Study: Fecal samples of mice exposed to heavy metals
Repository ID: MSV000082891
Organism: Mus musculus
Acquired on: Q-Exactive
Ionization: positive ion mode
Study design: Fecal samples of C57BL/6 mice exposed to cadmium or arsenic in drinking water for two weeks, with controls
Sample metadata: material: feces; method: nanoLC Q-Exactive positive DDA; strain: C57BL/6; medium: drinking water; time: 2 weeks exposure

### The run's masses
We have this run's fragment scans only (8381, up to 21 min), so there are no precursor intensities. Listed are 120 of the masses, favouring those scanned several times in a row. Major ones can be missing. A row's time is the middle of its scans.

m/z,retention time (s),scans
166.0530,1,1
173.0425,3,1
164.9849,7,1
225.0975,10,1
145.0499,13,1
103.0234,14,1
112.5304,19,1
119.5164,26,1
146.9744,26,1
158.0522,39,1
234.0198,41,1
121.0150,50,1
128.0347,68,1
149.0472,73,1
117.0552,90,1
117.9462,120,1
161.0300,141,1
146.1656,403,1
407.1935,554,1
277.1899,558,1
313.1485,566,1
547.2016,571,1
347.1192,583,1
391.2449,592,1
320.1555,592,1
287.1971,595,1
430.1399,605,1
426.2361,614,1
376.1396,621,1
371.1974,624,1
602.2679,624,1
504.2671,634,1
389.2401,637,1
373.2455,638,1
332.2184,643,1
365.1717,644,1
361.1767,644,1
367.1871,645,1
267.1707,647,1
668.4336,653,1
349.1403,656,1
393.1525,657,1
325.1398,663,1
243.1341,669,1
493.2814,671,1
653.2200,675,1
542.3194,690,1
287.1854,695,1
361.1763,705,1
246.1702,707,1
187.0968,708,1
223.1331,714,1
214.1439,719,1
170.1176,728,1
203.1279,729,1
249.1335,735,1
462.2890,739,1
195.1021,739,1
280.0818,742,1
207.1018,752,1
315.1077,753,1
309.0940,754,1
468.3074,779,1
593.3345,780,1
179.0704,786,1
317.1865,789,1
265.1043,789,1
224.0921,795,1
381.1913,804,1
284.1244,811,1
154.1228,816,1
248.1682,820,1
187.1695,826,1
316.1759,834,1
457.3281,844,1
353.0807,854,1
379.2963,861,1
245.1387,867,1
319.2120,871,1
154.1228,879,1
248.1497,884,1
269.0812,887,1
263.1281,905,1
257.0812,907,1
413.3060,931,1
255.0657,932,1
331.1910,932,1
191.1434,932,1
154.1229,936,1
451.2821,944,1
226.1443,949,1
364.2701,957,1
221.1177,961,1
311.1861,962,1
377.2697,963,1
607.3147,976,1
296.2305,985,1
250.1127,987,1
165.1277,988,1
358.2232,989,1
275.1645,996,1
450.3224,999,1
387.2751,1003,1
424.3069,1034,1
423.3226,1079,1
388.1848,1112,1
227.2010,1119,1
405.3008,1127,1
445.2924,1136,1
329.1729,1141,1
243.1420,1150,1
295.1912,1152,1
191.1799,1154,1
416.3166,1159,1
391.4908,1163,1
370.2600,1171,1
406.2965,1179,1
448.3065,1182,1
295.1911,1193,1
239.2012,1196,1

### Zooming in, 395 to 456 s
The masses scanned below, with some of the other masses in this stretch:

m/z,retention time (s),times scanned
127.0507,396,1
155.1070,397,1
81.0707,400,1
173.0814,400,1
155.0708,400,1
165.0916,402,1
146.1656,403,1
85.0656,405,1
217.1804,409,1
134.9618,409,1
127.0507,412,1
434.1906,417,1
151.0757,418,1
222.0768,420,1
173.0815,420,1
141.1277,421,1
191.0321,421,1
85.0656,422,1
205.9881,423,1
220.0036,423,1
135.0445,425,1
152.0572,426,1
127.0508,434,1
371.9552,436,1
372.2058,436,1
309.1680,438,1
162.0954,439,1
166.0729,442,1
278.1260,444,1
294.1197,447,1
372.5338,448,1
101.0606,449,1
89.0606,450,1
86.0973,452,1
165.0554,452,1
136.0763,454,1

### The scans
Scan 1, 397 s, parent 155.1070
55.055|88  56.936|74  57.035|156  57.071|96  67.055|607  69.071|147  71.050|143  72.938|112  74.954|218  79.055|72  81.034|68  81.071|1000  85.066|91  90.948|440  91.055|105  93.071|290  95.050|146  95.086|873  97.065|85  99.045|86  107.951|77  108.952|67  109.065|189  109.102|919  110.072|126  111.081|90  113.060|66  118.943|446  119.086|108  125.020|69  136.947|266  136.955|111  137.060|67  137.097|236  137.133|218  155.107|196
Composition C9H15O2+; not identified further. (p = 0.99).
Assigned peaks:
  55.055 C4H7+
  57.035 C3H5O+ (loss of C6H10O)
  57.071 C4H9+ (loss of C5H6O2)
  67.055 C5H7+ (loss of C4H8O2)
  69.071 C5H9+ (loss of C4H6O2)
  71.050 C4H7O+ (loss of C5H8O)
  79.055 C6H7+ (loss of C3H8O2)
  81.034 C5H5O+ (loss of C4H10O)
  81.071 C6H9+ (loss of C3H6O2)
  85.066 C5H9O+ (loss of C4H6O)
  91.055 C7H7+
  93.071 C7H9+ (loss of C2H6O2)
  95.050 C6H7O+ (loss of C3H8O)
  95.086 C7H11+ (loss of C2H4O2)
  97.065 C6H9O+ (loss of C3H6O)
  99.045 C5H7O2+ (loss of C4H8)
  109.065 C7H9O+ (loss of C2H6O)
  109.102 C8H13+ (loss of CH2O2)
  111.081 C7H11O+ (loss of C2H4O)
  113.060 C6H9O2+ (loss of C3H6)
  119.086 C9H11+ (loss of 2 H2O)
  137.097 C9H13O+ (loss of H2O)
  155.107 precursor

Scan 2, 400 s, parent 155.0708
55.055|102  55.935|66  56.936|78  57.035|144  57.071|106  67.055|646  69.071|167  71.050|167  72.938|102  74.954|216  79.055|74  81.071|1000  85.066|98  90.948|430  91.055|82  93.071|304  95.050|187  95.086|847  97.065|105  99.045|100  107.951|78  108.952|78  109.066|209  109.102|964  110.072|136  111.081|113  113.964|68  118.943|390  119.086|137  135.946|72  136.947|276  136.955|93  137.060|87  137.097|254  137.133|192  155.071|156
Composition C8H11O3+; not identified further. Possibly formed in the source. (p = 1.00).
Assigned peaks:
  55.055 C4H7+
  57.035 C3H5O+ (loss of C5H6O2)
  57.071 C4H9+ (loss of C4H2O3)
  67.055 C5H7+ (loss of C3H4O3)
  69.071 C5H9+ (loss of C3H2O3)
  71.050 C4H7O+ (loss of C4H4O2)
  79.055 C6H7+ (loss of C2H4O3)
  81.071 C6H9+ (loss of C2H2O3)
  85.066 C5H9O+ (loss of C3H2O2)
  91.055 C7H7+ (loss of CH2O2 + H2O)
  93.071 C7H9+ (loss of CH2O3)
  95.050 C6H7O+ (loss of C2H4O2)
  97.065 C6H9O+ (loss of C2H2O2)
  99.045 C5H7O2+ (loss of C3H4O)
  109.066 C7H9O+ (loss of CH2O2)
  111.081 C7H11O+ (loss of CO2)
  137.060 C8H9O2+ (loss of H2O)
  155.071 precursor

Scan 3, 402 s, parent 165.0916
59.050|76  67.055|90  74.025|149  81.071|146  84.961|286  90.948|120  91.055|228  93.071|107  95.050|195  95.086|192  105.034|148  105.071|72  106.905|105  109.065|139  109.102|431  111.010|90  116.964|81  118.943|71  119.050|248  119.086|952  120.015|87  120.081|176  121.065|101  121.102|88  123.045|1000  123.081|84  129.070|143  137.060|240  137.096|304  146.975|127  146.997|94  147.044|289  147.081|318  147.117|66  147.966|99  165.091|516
The ion is best explained as C10H13O2+.
Assigned peaks:
  59.050 C3H7O+
  67.055 C5H7+ (loss of C5H6O2)
  81.071 C6H9+ (loss of C4H4O2)
  91.055 C7H7+ (loss of C3H6O2)
  93.071 C7H9+ (loss of C3H4O2)
  95.050 C6H7O+ (loss of C4H6O)
  95.086 C7H11+ (loss of C3H2O2)
  105.034 C7H5O+ (loss of C3H8O)
  105.071 C8H9+ (loss of C2H4O2)
  109.065 C7H9O+ (loss of C3H4O)
  109.102 C8H13+ (loss of C2O2)
  119.050 C8H7O+ (loss of C2H6O)
  119.086 C9H11+ (loss of CH2O2)
  121.065 C8H9O+ (loss of C2H4O)
  121.102 C9H13+ (loss of CO2)
  123.045 C7H7O2+ (loss of C3H6)
  123.081 C8H11O+ (loss of C2H2O)
  129.070 C10H9+ (loss of 2 H2O)
  137.060 C8H9O2+ (loss of C2H4)
  137.096 C9H13O+ (loss of CO)
  147.081 C10H11O+ (loss of H2O)
  165.091 precursor

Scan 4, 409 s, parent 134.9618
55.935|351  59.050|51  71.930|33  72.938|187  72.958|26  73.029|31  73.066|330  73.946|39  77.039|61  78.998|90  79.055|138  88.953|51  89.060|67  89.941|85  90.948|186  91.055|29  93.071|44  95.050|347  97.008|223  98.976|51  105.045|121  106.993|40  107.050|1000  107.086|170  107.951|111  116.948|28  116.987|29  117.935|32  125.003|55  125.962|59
Reads as iron adduct ion (FeCH5NO3+). (p = 0.97)

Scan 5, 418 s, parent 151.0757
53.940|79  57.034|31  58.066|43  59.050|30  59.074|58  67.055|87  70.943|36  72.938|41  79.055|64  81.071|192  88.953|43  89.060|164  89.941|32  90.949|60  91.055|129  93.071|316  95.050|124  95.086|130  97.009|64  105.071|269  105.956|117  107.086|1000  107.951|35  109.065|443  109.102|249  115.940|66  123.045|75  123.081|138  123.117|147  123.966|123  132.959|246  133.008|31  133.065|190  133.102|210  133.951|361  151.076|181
Composition C9H11O2+; not identified further. (p = 1.00).
Assigned peaks:
  67.055 C5H7+ (loss of C4H4O2)
  79.055 C6H7+ (loss of C3H4O2)
  81.071 C6H9+ (loss of C3H2O2)
  91.055 C7H7+ (loss of C2H4O2)
  93.071 C7H9+ (loss of C2H2O2)
  95.050 C6H7O+ (loss of C3H4O)
  95.086 C7H11+ (loss of C2O2)
  105.071 C8H9+ (loss of CH2O2)
  107.086 C8H11+ (loss of CO2)
  109.065 C7H9O+ (loss of C2H2O)
  123.045 C7H7O2+ (loss of C2H4)
  123.081 C8H11O+ (loss of CO)
  133.065 C9H9O+ (loss of H2O)
  151.076 precursor

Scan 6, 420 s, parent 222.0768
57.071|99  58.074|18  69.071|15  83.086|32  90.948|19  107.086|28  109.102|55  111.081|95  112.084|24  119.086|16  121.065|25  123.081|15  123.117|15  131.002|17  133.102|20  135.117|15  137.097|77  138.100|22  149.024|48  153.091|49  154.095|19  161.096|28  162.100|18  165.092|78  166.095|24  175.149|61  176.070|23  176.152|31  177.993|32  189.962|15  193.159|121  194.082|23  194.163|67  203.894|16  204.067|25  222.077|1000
Best ion formula, uncertain: C11H12NO4+.

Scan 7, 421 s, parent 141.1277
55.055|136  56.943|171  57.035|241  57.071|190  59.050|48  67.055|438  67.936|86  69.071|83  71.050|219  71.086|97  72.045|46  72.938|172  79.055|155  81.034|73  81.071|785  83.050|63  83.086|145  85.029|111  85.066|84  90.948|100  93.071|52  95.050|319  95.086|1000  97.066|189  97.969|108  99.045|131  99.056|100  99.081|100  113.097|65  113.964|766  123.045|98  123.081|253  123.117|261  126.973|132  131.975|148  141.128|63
Likely formula C9H16O ([M+H]+, ion C9H17O+). (p = 0.98).
Assigned peaks:
  55.055 C4H7+ (loss of C5H10O)
  57.035 C3H5O+ (loss of C6H12)
  57.071 C4H9+ (loss of C5H8O)
  59.050 C3H7O+ (loss of C6H10)
  67.055 C5H7+ (loss of C4H10O)
  69.071 C5H9+ (loss of C4H8O)
  71.050 C4H7O+ (loss of C5H10)
  71.086 C5H11+ (loss of C4H6O)
  79.055 C6H7+
  81.071 C6H9+ (loss of C3H8O)
  83.050 C5H7O+ (loss of C4H10)
  83.086 C6H11+ (loss of C3H6O)
  85.066 C5H9O+ (loss of C4H8)
  93.071 C7H9+
  95.086 C7H11+ (loss of C2H6O)
  97.066 C6H9O+ (loss of C3H8)
  99.081 C6H11O+ (loss of C3H6)
  113.097 C7H13O+ (loss of C2H4)
  123.117 C9H15+ (loss of H2O)
  141.128 precursor

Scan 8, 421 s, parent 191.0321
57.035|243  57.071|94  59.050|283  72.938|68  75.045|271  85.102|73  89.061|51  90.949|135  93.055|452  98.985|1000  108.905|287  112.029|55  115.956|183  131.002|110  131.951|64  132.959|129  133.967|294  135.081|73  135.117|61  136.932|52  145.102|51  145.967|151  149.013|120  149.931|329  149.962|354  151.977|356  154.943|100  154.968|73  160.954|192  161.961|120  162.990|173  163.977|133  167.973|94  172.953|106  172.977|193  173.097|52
Reads as inorganic or metal-containing ion. (p = 0.80)

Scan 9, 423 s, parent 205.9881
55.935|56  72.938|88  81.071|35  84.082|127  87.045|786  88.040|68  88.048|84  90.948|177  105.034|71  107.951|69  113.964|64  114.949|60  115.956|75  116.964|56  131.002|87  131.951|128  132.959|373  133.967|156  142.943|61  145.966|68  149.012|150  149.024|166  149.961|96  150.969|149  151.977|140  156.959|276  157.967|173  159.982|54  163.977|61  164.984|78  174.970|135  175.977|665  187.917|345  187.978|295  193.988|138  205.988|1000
Reads as inorganic or metal-containing ion. (p = 0.80)

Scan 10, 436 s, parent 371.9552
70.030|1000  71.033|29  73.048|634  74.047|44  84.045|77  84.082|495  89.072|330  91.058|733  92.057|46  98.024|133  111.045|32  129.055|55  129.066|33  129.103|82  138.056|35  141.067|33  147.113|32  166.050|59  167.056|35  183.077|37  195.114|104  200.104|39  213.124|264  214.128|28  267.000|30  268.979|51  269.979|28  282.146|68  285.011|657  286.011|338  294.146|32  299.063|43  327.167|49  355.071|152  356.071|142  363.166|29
Low-mass fragments fit 129.103 C6H13N2O+, 129.055 C6H9O3+, 98.024 C4H4NO2+, 89.072 C3H9N2O+, 84.082 C5H10N+, 84.045 C4H6NO+, 70.030 C3H4NO+. Commonly read as 84.082 (lysine or pipecolate immonium), though other structures fit.

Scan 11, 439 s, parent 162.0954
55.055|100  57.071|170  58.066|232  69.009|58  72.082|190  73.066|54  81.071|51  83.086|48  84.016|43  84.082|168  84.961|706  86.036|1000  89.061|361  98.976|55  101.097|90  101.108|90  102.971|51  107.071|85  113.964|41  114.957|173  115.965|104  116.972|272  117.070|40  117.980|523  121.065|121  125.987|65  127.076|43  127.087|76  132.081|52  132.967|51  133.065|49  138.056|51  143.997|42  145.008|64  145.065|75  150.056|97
Low-mass fragments fit 101.108 C5H13N2+, 101.097 C6H13O+, 84.082 C5H10N+, 73.066 C4H9O+, 72.082 C4H10N+, 55.055 C4H7+. Commonly read as 84.082 (lysine or pipecolate immonium), though other structures fit.

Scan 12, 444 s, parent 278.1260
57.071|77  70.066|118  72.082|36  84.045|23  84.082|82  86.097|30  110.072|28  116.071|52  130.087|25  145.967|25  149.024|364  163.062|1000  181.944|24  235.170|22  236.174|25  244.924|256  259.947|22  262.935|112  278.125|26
Likely Queuine, Nc1nc2[nH]cc(CNC3C=CC(O)C3O)c2c(=O)[nH]1 (C12H15N5O3, [M+H]+). (p = 0.85). Class: Pyrrolopyrimidines.
Ranked candidates for C12H15N5O3 [M+H]+:
  Queuine, Nc1nc2[nH]cc(CNC3C=CC(O)C3O)c2c(=O)[nH]1, p=85%
  something else, p=15%
Assigned peaks:
  57.071 C4H9+
  70.066 C4H8N+
  84.082 C5H10N+
  116.071 C5H10NO2+ from *NC1C=CC(O)C1O
  149.024 C8H5O3+
  163.062 C7H7N4O+ from *Cc1c[nH]c2nc(N)[nH]c(=O)c12
  278.125 precursor

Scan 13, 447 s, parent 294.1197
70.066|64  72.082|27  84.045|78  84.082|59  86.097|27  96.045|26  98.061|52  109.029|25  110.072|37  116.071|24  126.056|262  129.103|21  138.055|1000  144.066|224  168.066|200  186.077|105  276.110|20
Neutral formula C11H19NO8 ([M+H]+); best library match N-Acetylmuramic Acid, SMILES CC(O)=NC1C(O)OC(CO)C(O)C1OC(C)C(=O)O. A positional isomer or stereoisomer could give the same spectrum.
Assigned peaks:
  84.045 C4H6NO+
  96.045 C5H6NO+
  98.061 C5H8NO+
  109.029 C6H5O2+
  126.056 C6H8NO2+
  138.055 C7H8NO2+
  144.066 C6H10NO3+
  168.066 C8H10NO3+
  186.077 C8H12NO4+
  276.110 C11H18NO7+ (loss of H2O)

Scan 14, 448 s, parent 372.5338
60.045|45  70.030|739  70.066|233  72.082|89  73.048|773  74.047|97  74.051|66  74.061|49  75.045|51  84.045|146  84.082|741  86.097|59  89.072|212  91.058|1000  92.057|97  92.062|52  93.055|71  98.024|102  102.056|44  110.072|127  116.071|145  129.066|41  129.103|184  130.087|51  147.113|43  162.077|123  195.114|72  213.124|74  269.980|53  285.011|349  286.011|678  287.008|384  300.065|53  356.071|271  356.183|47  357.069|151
Low-mass fragments fit 130.087 C6H12NO2+, 129.103 C6H13N2O+, 116.071 C5H10NO2+, 110.072 C5H8N3+, 98.024 C4H4NO2+, 93.055 C3H9O3+, 89.072 C3H9N2O+, 86.097 C5H12N+, 84.082 C5H10N+, 84.045 C4H6NO+, 75.045 C3H7O2+, 72.082 C4H10N+, 70.066 C4H8N+, 70.030 C3H4NO+. Commonly read as 84.082 (lysine or pipecolate immonium), 70.066 (proline immonium), though other structures fit.

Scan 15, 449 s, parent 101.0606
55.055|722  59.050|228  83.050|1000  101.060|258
Neutral losses: H2O to 83.050, C2H2O to 59.050, CH2O2 to 55.055. Low-mass fragments fit 83.050 C5H7O+, 59.050 C3H7O+.

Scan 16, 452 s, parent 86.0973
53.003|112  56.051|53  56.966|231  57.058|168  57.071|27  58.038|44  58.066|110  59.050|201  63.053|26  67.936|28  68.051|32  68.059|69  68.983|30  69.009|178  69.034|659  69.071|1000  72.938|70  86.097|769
Likely formula C5H11N ([M+H]+, ion C5H12N+).

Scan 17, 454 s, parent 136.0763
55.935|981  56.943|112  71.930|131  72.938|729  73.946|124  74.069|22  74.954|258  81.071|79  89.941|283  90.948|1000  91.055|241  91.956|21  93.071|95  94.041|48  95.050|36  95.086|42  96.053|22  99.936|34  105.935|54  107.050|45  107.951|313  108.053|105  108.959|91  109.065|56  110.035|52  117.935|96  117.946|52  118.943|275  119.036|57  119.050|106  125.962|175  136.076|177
Composition C8H10NO+; not identified further. Possibly formed in the source. Some main peaks are unassigned, so the spectrum may be mixed.

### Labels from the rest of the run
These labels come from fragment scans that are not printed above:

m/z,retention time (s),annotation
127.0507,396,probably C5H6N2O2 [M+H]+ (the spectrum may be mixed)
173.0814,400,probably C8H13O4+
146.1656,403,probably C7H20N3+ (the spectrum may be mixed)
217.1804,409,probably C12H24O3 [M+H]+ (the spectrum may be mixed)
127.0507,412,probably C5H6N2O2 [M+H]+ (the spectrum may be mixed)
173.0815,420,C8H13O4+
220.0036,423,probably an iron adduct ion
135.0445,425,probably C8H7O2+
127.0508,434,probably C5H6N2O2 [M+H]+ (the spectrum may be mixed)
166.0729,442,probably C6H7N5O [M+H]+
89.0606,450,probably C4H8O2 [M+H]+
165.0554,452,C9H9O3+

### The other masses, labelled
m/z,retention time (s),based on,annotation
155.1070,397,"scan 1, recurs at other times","C9H15O2+ (perhaps background, or a peak's tail)"
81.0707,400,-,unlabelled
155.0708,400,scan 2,C8H11O3+
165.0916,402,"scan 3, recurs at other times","C10H13O2+ (perhaps background, or a peak's tail)"
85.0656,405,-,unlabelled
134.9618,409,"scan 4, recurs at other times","probably an iron adduct ion (perhaps background, or a peak's tail)"
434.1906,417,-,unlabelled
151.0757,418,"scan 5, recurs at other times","C9H11O2+ (perhaps background, or a peak's tail)"
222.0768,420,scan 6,tentatively C11H12NO4+
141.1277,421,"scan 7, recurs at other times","probably C9H16O [M+H]+ (perhaps background, or a peak's tail)"
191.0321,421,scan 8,probably an inorganic or metal-containing ion
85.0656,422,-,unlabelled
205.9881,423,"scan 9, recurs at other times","probably an inorganic or metal-containing ion (perhaps background, or a peak's tail)"
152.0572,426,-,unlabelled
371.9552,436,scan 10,unlabelled
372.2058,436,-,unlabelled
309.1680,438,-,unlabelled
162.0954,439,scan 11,unlabelled
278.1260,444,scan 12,"likely Queuine, C12H15N5O3 [M+H]+"
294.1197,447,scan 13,"putatively N-Acetylmuramic Acid, C11H19NO8 [M+H]+"
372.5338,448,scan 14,unlabelled
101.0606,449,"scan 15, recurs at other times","unlabelled (perhaps background, or a peak's tail)"
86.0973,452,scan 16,probably C5H11N [M+H]+
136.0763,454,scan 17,probably C8H10NO+ (the spectrum may be mixed)